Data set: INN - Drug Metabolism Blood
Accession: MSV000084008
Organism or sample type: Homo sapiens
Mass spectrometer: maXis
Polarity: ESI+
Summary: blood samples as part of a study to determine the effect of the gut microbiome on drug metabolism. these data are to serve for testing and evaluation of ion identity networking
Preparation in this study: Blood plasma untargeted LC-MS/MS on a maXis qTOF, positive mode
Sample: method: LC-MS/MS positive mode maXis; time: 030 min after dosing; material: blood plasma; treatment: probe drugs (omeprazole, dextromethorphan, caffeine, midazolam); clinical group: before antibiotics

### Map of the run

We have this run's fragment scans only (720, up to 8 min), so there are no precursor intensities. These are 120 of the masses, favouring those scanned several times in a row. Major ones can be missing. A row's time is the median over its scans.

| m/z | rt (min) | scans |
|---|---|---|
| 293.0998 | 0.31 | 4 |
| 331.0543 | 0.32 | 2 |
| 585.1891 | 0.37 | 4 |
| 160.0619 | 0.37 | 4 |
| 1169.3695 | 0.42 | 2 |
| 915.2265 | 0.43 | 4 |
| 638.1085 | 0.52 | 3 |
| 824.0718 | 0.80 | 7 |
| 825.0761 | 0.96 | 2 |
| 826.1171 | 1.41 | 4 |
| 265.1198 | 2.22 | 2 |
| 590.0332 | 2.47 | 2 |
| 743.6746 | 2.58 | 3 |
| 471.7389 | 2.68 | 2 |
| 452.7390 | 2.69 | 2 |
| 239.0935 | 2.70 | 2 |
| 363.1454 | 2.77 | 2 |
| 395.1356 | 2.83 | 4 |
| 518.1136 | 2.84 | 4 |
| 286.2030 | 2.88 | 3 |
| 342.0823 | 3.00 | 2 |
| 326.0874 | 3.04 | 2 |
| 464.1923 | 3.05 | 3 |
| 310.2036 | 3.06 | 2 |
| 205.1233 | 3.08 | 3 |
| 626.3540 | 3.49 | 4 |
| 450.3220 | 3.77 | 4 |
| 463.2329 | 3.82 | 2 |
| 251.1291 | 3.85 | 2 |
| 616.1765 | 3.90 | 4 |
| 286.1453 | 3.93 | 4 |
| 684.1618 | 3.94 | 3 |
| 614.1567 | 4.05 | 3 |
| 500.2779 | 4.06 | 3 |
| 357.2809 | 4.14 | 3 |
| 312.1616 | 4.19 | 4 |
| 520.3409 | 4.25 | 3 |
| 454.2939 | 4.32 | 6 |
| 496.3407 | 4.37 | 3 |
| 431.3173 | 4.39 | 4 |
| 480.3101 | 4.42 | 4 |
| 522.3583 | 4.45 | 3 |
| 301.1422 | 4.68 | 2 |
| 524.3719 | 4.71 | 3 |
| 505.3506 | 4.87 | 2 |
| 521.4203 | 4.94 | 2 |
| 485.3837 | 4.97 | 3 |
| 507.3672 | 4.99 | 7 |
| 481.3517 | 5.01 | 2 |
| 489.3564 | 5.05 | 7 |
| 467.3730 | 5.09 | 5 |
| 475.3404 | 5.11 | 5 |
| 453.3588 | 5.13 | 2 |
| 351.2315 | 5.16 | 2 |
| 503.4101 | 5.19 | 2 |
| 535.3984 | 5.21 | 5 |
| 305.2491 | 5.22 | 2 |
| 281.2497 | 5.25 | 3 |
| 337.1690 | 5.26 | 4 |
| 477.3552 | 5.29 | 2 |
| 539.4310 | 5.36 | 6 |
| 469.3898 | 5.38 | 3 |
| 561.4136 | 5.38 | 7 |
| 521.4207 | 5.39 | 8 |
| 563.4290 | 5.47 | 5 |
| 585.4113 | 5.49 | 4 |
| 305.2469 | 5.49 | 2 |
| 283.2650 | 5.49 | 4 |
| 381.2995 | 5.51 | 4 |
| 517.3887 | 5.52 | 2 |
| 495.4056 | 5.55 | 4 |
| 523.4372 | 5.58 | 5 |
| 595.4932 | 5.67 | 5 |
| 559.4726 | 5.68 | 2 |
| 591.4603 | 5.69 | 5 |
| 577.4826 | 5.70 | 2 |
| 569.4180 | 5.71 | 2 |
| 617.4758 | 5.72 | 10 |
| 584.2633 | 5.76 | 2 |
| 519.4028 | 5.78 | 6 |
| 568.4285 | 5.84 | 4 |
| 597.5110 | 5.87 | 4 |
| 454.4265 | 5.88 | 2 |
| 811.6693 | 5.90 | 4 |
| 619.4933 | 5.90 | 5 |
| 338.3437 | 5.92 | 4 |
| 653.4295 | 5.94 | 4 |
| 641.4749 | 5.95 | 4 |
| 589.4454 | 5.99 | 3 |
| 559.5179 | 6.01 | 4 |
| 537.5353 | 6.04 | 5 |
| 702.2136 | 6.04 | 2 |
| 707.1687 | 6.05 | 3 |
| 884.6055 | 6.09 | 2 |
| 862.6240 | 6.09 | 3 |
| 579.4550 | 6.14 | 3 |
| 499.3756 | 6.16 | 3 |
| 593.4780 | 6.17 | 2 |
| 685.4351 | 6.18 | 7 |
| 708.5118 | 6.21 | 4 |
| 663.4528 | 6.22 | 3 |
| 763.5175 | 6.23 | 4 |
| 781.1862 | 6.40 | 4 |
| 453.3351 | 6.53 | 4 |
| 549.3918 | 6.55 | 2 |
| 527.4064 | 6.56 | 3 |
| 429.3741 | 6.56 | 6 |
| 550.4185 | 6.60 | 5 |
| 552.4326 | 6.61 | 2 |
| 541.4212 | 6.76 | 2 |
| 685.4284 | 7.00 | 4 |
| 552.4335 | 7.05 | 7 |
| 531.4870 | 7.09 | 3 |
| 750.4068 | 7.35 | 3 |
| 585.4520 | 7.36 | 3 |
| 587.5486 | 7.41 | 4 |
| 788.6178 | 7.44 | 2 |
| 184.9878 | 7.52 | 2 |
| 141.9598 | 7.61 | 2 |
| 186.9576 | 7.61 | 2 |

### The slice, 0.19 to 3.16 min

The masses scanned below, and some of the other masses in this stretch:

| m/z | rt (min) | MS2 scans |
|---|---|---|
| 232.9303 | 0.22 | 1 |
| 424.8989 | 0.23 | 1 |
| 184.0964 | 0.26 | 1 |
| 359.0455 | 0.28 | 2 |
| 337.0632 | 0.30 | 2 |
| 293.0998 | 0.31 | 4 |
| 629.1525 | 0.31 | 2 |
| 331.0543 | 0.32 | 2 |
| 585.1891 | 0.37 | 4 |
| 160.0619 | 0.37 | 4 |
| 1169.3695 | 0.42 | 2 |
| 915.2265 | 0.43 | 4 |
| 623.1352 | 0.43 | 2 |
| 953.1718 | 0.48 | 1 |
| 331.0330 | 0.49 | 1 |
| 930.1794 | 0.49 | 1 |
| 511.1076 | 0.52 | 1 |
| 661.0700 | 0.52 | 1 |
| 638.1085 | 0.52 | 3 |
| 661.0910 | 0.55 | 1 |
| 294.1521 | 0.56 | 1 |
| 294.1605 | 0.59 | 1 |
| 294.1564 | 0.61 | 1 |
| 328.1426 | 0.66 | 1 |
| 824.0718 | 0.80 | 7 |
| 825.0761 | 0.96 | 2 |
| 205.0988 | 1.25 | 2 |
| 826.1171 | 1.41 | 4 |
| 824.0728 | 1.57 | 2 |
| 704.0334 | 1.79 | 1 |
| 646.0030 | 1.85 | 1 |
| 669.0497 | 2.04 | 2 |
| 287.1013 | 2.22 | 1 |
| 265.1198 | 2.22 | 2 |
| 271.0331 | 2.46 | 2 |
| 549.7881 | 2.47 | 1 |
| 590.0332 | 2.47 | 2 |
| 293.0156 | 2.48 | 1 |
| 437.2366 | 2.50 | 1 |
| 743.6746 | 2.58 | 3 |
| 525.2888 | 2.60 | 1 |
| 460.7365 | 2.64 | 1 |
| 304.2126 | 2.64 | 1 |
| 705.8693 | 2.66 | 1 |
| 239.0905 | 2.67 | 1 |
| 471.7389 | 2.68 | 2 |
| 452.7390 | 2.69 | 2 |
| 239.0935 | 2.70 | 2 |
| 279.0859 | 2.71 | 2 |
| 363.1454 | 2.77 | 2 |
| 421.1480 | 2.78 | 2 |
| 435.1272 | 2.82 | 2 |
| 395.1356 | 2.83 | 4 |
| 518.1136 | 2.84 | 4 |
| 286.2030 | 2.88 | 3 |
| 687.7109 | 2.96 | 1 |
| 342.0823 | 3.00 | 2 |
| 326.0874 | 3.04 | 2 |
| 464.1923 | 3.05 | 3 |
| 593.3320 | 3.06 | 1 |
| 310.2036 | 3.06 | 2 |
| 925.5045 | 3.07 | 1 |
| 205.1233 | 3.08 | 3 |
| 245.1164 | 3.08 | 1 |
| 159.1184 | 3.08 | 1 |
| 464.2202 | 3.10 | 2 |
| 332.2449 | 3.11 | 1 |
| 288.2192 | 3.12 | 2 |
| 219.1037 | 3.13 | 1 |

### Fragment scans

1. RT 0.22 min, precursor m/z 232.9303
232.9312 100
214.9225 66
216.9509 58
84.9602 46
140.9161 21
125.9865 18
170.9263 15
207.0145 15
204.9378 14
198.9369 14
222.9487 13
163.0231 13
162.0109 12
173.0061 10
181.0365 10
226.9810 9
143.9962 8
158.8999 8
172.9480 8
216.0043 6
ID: Likely inorganic or metal-containing ion. This scan alone may not settle the call.

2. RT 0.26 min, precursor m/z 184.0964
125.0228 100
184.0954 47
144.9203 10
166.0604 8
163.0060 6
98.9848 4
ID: Ion formula probably C9H14NO3+.
Peaks:
  125.0228 C6H5O3+ (C3H9N lost)
  184.0954 C9H14NO3+ precursor

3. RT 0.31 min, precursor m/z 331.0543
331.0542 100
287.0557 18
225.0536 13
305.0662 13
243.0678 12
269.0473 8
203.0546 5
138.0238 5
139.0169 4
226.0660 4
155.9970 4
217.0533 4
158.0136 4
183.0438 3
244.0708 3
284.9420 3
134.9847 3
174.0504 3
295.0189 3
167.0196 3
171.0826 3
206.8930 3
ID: The ion is C10H16KN2O8+. Another ion of the same compound would help confirm this.

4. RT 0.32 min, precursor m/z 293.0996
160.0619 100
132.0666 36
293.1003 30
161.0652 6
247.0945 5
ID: Putatively EDTA (C10H16N2O8, [M+H]+): O=C(O)CN(CCN(CC(=O)O)CC(=O)O)CC(=O)O.
Peaks:
  132.0666 C5H10NO3+ (C5H7NO5 lost)
  160.0619 C6H10NO4+ (piece *CCN(CC(=O)O)CC(=O)O)
  247.0945 C9H15N2O6+ (CH2O2 lost)
  293.1003 C10H17N2O8+ precursor

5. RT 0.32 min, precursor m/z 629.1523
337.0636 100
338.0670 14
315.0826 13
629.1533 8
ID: Tentative formulas, best first: C30H29O15+, score 0.29.

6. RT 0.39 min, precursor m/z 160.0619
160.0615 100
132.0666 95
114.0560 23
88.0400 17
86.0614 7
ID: Ion C6H10NO4+, likely [M+H]+ of C6H9NO4; structure open.
Structure candidates, most likely first:
  0.11 2-(2-oxomorpholin-4-yl)acetic acid, O=C(O)CN1CCOC(=O)C1 as [M+H]+
  0.07 N-(2-hydroxyethyl)iminodiacetic acid, O=C(O)CN(CCO)CC(=O)O as [M+H-H2O]+
  0.82 something else
Peaks:
  86.0614 C4H8NO+ (C2H2O3 lost)
  88.0400 C3H6NO2+ (C3H4O2 lost)
  114.0560 C5H8NO2+ (CH2O2 lost)
  132.0666 C5H10NO3+ (CO lost)
  160.0615 C6H10NO4+ precursor

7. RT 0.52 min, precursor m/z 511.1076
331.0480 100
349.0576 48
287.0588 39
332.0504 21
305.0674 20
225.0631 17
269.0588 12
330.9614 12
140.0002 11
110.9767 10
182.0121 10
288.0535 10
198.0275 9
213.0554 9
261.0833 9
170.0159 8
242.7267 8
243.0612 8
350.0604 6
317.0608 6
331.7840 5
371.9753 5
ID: Mass differences fit C6H10O5 to 349.0576, C6H12O6 to 331.0480.

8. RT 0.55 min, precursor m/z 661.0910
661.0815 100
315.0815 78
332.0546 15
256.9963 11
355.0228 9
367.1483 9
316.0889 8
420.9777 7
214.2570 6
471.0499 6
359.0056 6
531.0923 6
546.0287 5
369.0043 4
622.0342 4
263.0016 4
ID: Tentative formulas, best first: C29H25O16S+, score 0.10.

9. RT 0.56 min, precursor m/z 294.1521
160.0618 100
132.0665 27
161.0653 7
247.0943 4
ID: Ion C12H24NO7+, likely [M+H]+ of C12H23NO7; structure open.
Peaks:
  132.0665 C5H10NO3+ (C7H14O4 lost)
  160.0618 C6H10NO4+ (C6H14O3 lost)

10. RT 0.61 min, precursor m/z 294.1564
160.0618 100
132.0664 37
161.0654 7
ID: Ion C12H24NO7+, likely [M+H]+ of C12H23NO7; structure open.
Peaks:
  132.0664 C5H10NO3+ (C7H14O4 lost)
  160.0618 C6H10NO4+ (C6H14O3 lost)

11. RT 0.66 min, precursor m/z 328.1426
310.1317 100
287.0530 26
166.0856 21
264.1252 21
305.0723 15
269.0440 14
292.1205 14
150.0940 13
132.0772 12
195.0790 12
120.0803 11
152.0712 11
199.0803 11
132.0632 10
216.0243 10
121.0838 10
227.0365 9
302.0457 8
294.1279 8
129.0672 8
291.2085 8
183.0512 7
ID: Ion C15H22NO7+, likely [M+H]+ of C15H21NO7; structure open. This scan alone may not settle the call.
Peaks:
  120.0803 C8H10N+
  152.0712 C8H10NO2+ (C7H12O5 lost)
  166.0856 C9H12NO2+ (C6H10O5 lost)
  183.0512 C5H11O7+ (C10H11N lost)
  195.0790 C14H11O+
  199.0803 C6H15O7+ (C9H7N lost)
  264.1252 C14H18NO4+ (CH2O2 + H2O lost)
  292.1205 C15H18NO5+ (2 H2O lost)
  310.1317 C15H20NO6+ (H2O lost)

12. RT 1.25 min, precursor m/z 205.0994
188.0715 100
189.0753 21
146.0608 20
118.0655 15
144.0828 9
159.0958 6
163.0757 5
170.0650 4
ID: Likely Tryptophan, NC(Cc1c[nH]c2ccccc12)C(=O)O (C11H12N2O2, [M+H]+).
Structure candidates for C11H12N2O2 [M+H]+, most likely first:
  0.84 Tryptophan, NC(Cc1c[nH]c2ccccc12)C(=O)O
  0.16 something else
Peaks:
  118.0655 C8H8N+ (piece *c1c[nH]c2ccccc12)
  146.0608 C9H8NO+ (C2H5NO lost)
  163.0757 C10H11O2+ (CH2N2 lost)
  188.0715 C11H10NO2+ (NH3 lost)

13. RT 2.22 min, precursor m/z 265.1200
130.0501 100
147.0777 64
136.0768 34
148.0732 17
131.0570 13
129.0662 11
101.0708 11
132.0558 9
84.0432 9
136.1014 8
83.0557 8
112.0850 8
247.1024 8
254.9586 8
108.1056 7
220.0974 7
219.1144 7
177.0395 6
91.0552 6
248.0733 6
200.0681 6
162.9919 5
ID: Formula C13H16N2O4, ion [M+H]+. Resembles Phenylacetylglutamine (c1ccccc1CC(=O)NC(CCC(N)=O)C(=O)O) but not peak for peak; possibly an isomer.
Peaks:
  84.0432 C4H6NO+ (C9H11NO3 lost)
  91.0552 C7H7+ (C6H10N2O4 lost)
  101.0708 C4H9N2O+ (C9H8O3 lost)
  129.0662 C5H9N2O2+ (C8H8O2 lost)
  130.0501 C5H8NO3+ (C8H9NO lost)
  136.0768 C8H10NO+ (C5H7NO3 lost)
  147.0777 C5H11N2O3+ (C8H6O lost)
  219.1144 C12H15N2O2+ (CH2O2 lost)
  220.0974 C12H14NO3+ (CH3NO lost)

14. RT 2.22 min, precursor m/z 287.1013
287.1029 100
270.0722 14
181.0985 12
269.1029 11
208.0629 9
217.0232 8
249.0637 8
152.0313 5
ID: Appears at about the same time as scan 13, and the two masses fit one molecule, C13H16N2O4, as [M+H]+ there and [M+Na]+ here. Tentatively Phenylacetylglutamine, NC(=O)CCC(NC(=O)Cc1ccccc1)C(=O)O (C13H16N2O4, [M+Na]+). This scan alone may not settle the call.
Structure candidates for C13H16N2O4 [M+Na]+, most likely first:
  0.52 Phenylacetylglutamine, NC(=O)CCC(NC(=O)Cc1ccccc1)C(=O)O
  0.48 something else
Peaks:
  152.0313 C5H7NNaO3+ (C8H9NO lost)
  217.0232 C8H6N2NaO4+ (C5H10 lost)
  270.0722 C13H13NNaO4+ (NH3 lost)
  287.1029 C13H16N2NaO4+ precursor

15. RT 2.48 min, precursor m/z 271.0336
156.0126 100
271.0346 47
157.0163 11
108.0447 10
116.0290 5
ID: sulfamethizole, C9H10N4O2S2, [M+H]+, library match (level 2). SMILES c1(NS(=O)(=O)c2ccc(N)cc2)nnc(C)s1.
Peaks:
  108.0447 C6H6NO+ (C3H5N3OS2 lost)
  156.0126 C6H6NO2S+ (piece *S(=O)(=O)c1ccc(N)cc1)
  271.0346 C9H11N4O2S2+ precursor

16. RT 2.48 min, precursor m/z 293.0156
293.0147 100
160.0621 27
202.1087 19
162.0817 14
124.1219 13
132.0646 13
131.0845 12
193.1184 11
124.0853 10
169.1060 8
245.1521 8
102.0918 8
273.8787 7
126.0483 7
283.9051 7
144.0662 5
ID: Comes out with scan 15, and together they fit one molecule, C9H10N4O2S2, as [M+H]+ there and [M+Na]+ here. The ion is then C9H10N4NaO2S2+.

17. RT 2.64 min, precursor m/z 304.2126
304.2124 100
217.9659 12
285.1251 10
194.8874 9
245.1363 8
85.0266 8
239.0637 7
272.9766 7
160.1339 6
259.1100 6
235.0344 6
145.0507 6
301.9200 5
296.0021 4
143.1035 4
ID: The ion is C15H30NO5+. This scan alone may not settle the call.

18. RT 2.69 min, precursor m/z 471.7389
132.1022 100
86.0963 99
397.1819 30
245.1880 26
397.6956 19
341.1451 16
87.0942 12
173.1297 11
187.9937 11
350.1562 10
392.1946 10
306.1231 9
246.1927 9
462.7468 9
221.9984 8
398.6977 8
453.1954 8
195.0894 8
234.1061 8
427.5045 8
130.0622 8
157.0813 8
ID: By mass alone: 86.0963 C5H12N+. Commonly read as 86.0963 (leucine or isoleucine immonium), though other structures fit.

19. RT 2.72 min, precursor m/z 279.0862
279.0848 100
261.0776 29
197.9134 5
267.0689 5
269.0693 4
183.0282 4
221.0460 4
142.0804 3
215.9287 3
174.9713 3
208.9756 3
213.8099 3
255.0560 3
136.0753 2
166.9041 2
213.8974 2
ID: Ion formula probably C12H16NaO6+. This scan alone may not settle the call.

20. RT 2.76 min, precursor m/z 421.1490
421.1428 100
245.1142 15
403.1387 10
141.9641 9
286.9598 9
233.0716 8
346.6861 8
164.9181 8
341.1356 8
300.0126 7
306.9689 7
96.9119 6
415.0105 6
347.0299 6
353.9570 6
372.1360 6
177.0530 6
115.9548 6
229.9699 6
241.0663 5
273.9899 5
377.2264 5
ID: Mass differences fit H2O to 403.1387, C6H8O6 to 245.1142.

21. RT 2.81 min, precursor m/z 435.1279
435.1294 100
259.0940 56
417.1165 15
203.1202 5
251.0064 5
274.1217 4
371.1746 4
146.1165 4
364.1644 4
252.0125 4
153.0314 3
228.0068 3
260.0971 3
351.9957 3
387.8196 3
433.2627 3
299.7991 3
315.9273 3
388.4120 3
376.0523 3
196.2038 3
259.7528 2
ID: Ion formula probably C19H24NaO10+. This scan alone may not settle the call.
Peaks:
  153.0314 C9H6NaO+
  251.0064 C7H7O10+ (C12H17Na lost)
  259.0940 C13H16NaO4+ (C6H8O6 lost)
  417.1165 C19H22NaO9+ (H2O lost)
  435.1294 C19H24NaO10+ precursor

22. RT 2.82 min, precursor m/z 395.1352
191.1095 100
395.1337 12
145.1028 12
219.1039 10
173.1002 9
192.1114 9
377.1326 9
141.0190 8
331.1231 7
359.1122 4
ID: The ion is C19H23O9+. This scan alone may not settle the call. Some main peaks are unassigned, so the spectrum may be mixed.

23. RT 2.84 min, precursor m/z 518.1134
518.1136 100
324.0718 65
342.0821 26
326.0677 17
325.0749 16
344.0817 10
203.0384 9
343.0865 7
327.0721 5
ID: Tentatively 1-hydroxymidazolam beta-glucuronide, O=C(O)C1OC(OCc2ncc3n2-c2ccc(Cl)cc2C(c2ccccc2F)=NC3)C(O)C(O)C1O or a related isomer (C24H21ClFN3O7, [M+H]+).
Peaks:
  342.0821 C18H14ClFN3O+ (C6H8O6 lost)
  518.1136 C24H22ClFN3O7+ precursor

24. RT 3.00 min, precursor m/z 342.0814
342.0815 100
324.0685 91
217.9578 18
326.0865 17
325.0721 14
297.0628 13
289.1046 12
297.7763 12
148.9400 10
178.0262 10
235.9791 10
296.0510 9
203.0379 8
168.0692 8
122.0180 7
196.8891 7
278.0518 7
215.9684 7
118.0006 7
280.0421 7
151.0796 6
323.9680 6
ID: Tentatively alpha-Hydroxymidazolam, OCc1ncc2n1-c1ccc(Cl)cc1C(c1ccccc1F)=NC2 (C18H13ClFN3O, [M+H]+).
Structure candidates for C18H13ClFN3O [M+H]+, most likely first:
  0.57 alpha-Hydroxymidazolam, OCc1ncc2n1-c1ccc(Cl)cc1C(c1ccccc1F)=NC2
  0.14 4-hydroxymidazolam, Cc1ncc2n1-c1ccc(Cl)cc1C(c1ccccc1F)=NC2O
  0.29 something else
Peaks:
  122.0180 C4H6ClFN+
  278.0518 C13H10ClFN3O+ (C5H4 lost)
  324.0685 C18H12ClFN3+ (H2O lost)
  342.0815 C18H14ClFN3O+ precursor

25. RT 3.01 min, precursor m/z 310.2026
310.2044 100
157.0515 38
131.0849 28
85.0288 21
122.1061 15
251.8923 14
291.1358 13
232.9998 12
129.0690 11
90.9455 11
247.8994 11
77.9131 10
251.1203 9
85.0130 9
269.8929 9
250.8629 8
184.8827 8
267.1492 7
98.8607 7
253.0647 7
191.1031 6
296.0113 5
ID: Ion formula probably C17H28NO4+. This scan alone may not settle the call.

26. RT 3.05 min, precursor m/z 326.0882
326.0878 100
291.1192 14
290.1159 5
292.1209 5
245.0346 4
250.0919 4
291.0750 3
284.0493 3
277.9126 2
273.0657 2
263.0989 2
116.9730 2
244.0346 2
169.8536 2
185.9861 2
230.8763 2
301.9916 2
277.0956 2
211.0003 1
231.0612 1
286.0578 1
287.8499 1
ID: Ion formula probably C18H14ClFN3+. Possibly formed in the source.

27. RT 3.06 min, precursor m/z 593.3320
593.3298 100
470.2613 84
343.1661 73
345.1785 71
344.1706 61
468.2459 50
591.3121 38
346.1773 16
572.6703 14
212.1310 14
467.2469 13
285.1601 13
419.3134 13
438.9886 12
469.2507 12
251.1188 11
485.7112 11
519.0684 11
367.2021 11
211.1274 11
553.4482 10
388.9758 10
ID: Ion C33H45N4O6+, likely [M+H]+ of C33H44N4O6; structure open. Likely class: Tetrapyrroles and derivatives.
Structure candidates for C33H44N4O6 [M+H]+, most likely first:
  0.12 CCC1=C(C)C(=O)NC1CC1=NC(=Cc2[nH]c(CC3NC(=O)C(CC)C3C)c(C)c2CCC(=O)O)C(CCC(=O)O)=C1C (in silico)
  0.04 CCC=C(C)C(Cc1[nH]c(C=C2N=C(CC3NC(=O)C(C)=C3CC)C(C)=C2CCC(=O)O)c(CCC(=O)O)c1C)NC=O
  0.84 something else
Peaks:
  211.1274 C7H19N2O5+
  251.1188 C16H15N2O+
  285.1601 C17H21N2O2+
  467.2469 C28H35O6+ (C5H10N4 lost)
  468.2459 C26H34N3O5+ (C7H11NO lost)
  470.2613 C26H36N3O5+ (C7H9NO lost)
  593.3298 C33H45N4O6+ precursor

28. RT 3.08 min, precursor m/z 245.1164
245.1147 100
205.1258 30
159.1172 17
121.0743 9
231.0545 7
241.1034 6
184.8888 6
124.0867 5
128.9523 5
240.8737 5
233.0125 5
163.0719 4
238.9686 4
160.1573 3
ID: Mass differences fit C3H2O3 to 159.1172.

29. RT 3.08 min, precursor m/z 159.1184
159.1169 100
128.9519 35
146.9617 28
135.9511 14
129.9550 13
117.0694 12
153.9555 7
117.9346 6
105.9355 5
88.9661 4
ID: Ion formula probably C12H15+. Possibly formed in the source.

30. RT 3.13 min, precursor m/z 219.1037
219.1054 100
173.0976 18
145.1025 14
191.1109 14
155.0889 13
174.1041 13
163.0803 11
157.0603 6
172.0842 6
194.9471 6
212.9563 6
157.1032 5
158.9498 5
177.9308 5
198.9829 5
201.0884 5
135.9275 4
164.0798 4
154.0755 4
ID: Mass differences fit CH2O2 to 173.0976, CH2O2 + H2O to 155.0889, C2H2O3 to 145.1025.

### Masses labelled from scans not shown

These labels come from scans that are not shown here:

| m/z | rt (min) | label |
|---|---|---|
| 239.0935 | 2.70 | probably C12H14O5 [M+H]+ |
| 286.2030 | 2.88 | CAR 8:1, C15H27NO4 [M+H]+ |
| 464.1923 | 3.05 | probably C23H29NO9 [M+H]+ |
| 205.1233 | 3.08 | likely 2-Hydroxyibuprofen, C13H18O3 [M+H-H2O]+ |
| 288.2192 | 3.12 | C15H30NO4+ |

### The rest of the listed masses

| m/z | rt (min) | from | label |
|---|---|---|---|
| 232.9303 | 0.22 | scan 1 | probably an inorganic or metal-containing ion |
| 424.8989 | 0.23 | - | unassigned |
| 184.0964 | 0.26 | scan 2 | tentatively C9H14NO3+ |
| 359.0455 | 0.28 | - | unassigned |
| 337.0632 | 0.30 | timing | probably [M+2Na-H]+ of the molecule that gives 293.0998 (putatively EDTA), usually a lab contaminant |
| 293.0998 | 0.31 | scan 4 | putatively EDTA, C10H16N2O8 [M+H]+, usually a lab contaminant |
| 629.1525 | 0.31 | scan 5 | unassigned |
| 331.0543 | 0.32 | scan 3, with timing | probably [M+K]+ of the molecule that gives 293.0998 (putatively EDTA), usually a lab contaminant |
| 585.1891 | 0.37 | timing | probably [2M+H]+ of the molecule that gives 293.0998 (putatively EDTA), usually a lab contaminant |
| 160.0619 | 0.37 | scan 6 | probably C6H9NO4 [M+H]+ |
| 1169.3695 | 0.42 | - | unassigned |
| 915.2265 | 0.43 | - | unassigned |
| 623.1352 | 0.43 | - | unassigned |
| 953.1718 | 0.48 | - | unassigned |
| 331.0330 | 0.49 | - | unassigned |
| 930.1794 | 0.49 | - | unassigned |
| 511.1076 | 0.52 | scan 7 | unassigned |
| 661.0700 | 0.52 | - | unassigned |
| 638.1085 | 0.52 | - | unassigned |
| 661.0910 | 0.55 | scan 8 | unassigned |
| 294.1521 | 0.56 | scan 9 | probably C12H23NO7 [M+H]+ |
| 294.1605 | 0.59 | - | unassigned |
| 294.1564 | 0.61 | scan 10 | probably C12H23NO7 [M+H]+ |
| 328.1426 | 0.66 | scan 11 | probably C15H21NO7 [M+H]+ |
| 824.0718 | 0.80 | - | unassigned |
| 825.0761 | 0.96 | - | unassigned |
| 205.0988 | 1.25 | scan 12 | likely Tryptophan, C11H12N2O2 [M+H]+ |
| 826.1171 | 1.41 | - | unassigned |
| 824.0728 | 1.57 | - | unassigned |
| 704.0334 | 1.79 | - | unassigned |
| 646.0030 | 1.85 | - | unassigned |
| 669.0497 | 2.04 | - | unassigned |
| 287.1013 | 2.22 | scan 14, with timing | probably [M+Na]+ of the molecule that gives 265.1198 (tentatively Phenylacetylglutamine or an isomer) |
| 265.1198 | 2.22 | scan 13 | tentatively Phenylacetylglutamine or an isomer, C13H16N2O4 [M+H]+ |
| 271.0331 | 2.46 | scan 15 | putatively sulfamethizole, C9H10N4O2S2 [M+H]+, often an added standard |
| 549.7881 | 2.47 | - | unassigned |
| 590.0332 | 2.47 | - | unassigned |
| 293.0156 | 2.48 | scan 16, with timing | probably [M+Na]+ of the molecule that gives 271.0331 (putatively sulfamethizole), often an added standard |
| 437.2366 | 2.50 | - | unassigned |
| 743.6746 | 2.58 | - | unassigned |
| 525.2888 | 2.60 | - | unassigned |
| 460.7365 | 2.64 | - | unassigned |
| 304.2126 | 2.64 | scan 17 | probably C15H30NO5+ |
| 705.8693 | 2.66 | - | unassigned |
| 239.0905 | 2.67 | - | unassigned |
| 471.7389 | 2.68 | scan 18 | unassigned |
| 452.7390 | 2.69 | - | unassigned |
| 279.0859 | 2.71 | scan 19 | tentatively C12H16NaO6+ |
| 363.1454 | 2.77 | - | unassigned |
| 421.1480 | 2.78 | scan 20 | unassigned |
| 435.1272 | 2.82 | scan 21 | tentatively C19H24NaO10+ |
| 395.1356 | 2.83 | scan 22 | probably C19H23O9+ (the spectrum may be mixed) |
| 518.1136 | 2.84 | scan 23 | tentatively 1-hydroxymidazolam beta-glucuronide or an isomer, C24H21ClFN3O7 [M+H]+ |
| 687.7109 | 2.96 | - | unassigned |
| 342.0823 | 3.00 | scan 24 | tentatively alpha-Hydroxymidazolam, C18H13ClFN3O [M+H]+ |
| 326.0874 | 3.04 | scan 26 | tentatively C18H14ClFN3+ |
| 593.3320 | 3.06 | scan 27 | probably C33H44N4O6 [M+H]+ |
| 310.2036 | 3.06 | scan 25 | tentatively C17H28NO4+ |
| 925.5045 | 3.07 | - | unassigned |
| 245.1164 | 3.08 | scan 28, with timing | probably [M+Na]+ of the molecule that gives 205.1233 (likely 2-Hydroxyibuprofen) |
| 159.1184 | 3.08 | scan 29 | tentatively C12H15+ |
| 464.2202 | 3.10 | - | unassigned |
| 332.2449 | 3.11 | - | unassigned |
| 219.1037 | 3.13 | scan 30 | unassigned |

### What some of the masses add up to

- At 0.31 min, 4 masses probably come from one molecule, putatively EDTA (C10H16N2O8), usually a lab contaminant: 293.0998 [M+H]+, 331.0543 [M+K]+, 337.0632 [M+2Na-H]+ and 585.1891 [2M+H]+.
- At 2.22 min, 2 masses probably come from one molecule, tentatively Phenylacetylglutamine or an isomer (C13H16N2O4): 265.1198 [M+H]+ and 287.1013 [M+Na]+.
- At 2.46 min, 2 masses probably come from one molecule, putatively sulfamethizole (C9H10N4O2S2), often an added standard: 271.0331 [M+H]+ and 293.0156 [M+Na]+.
- At 3.08 min, 2 masses probably come from one molecule, likely 2-Hydroxyibuprofen (C13H18O3): 205.1233 [M+H-H2O]+ and 245.1164 [M+Na]+.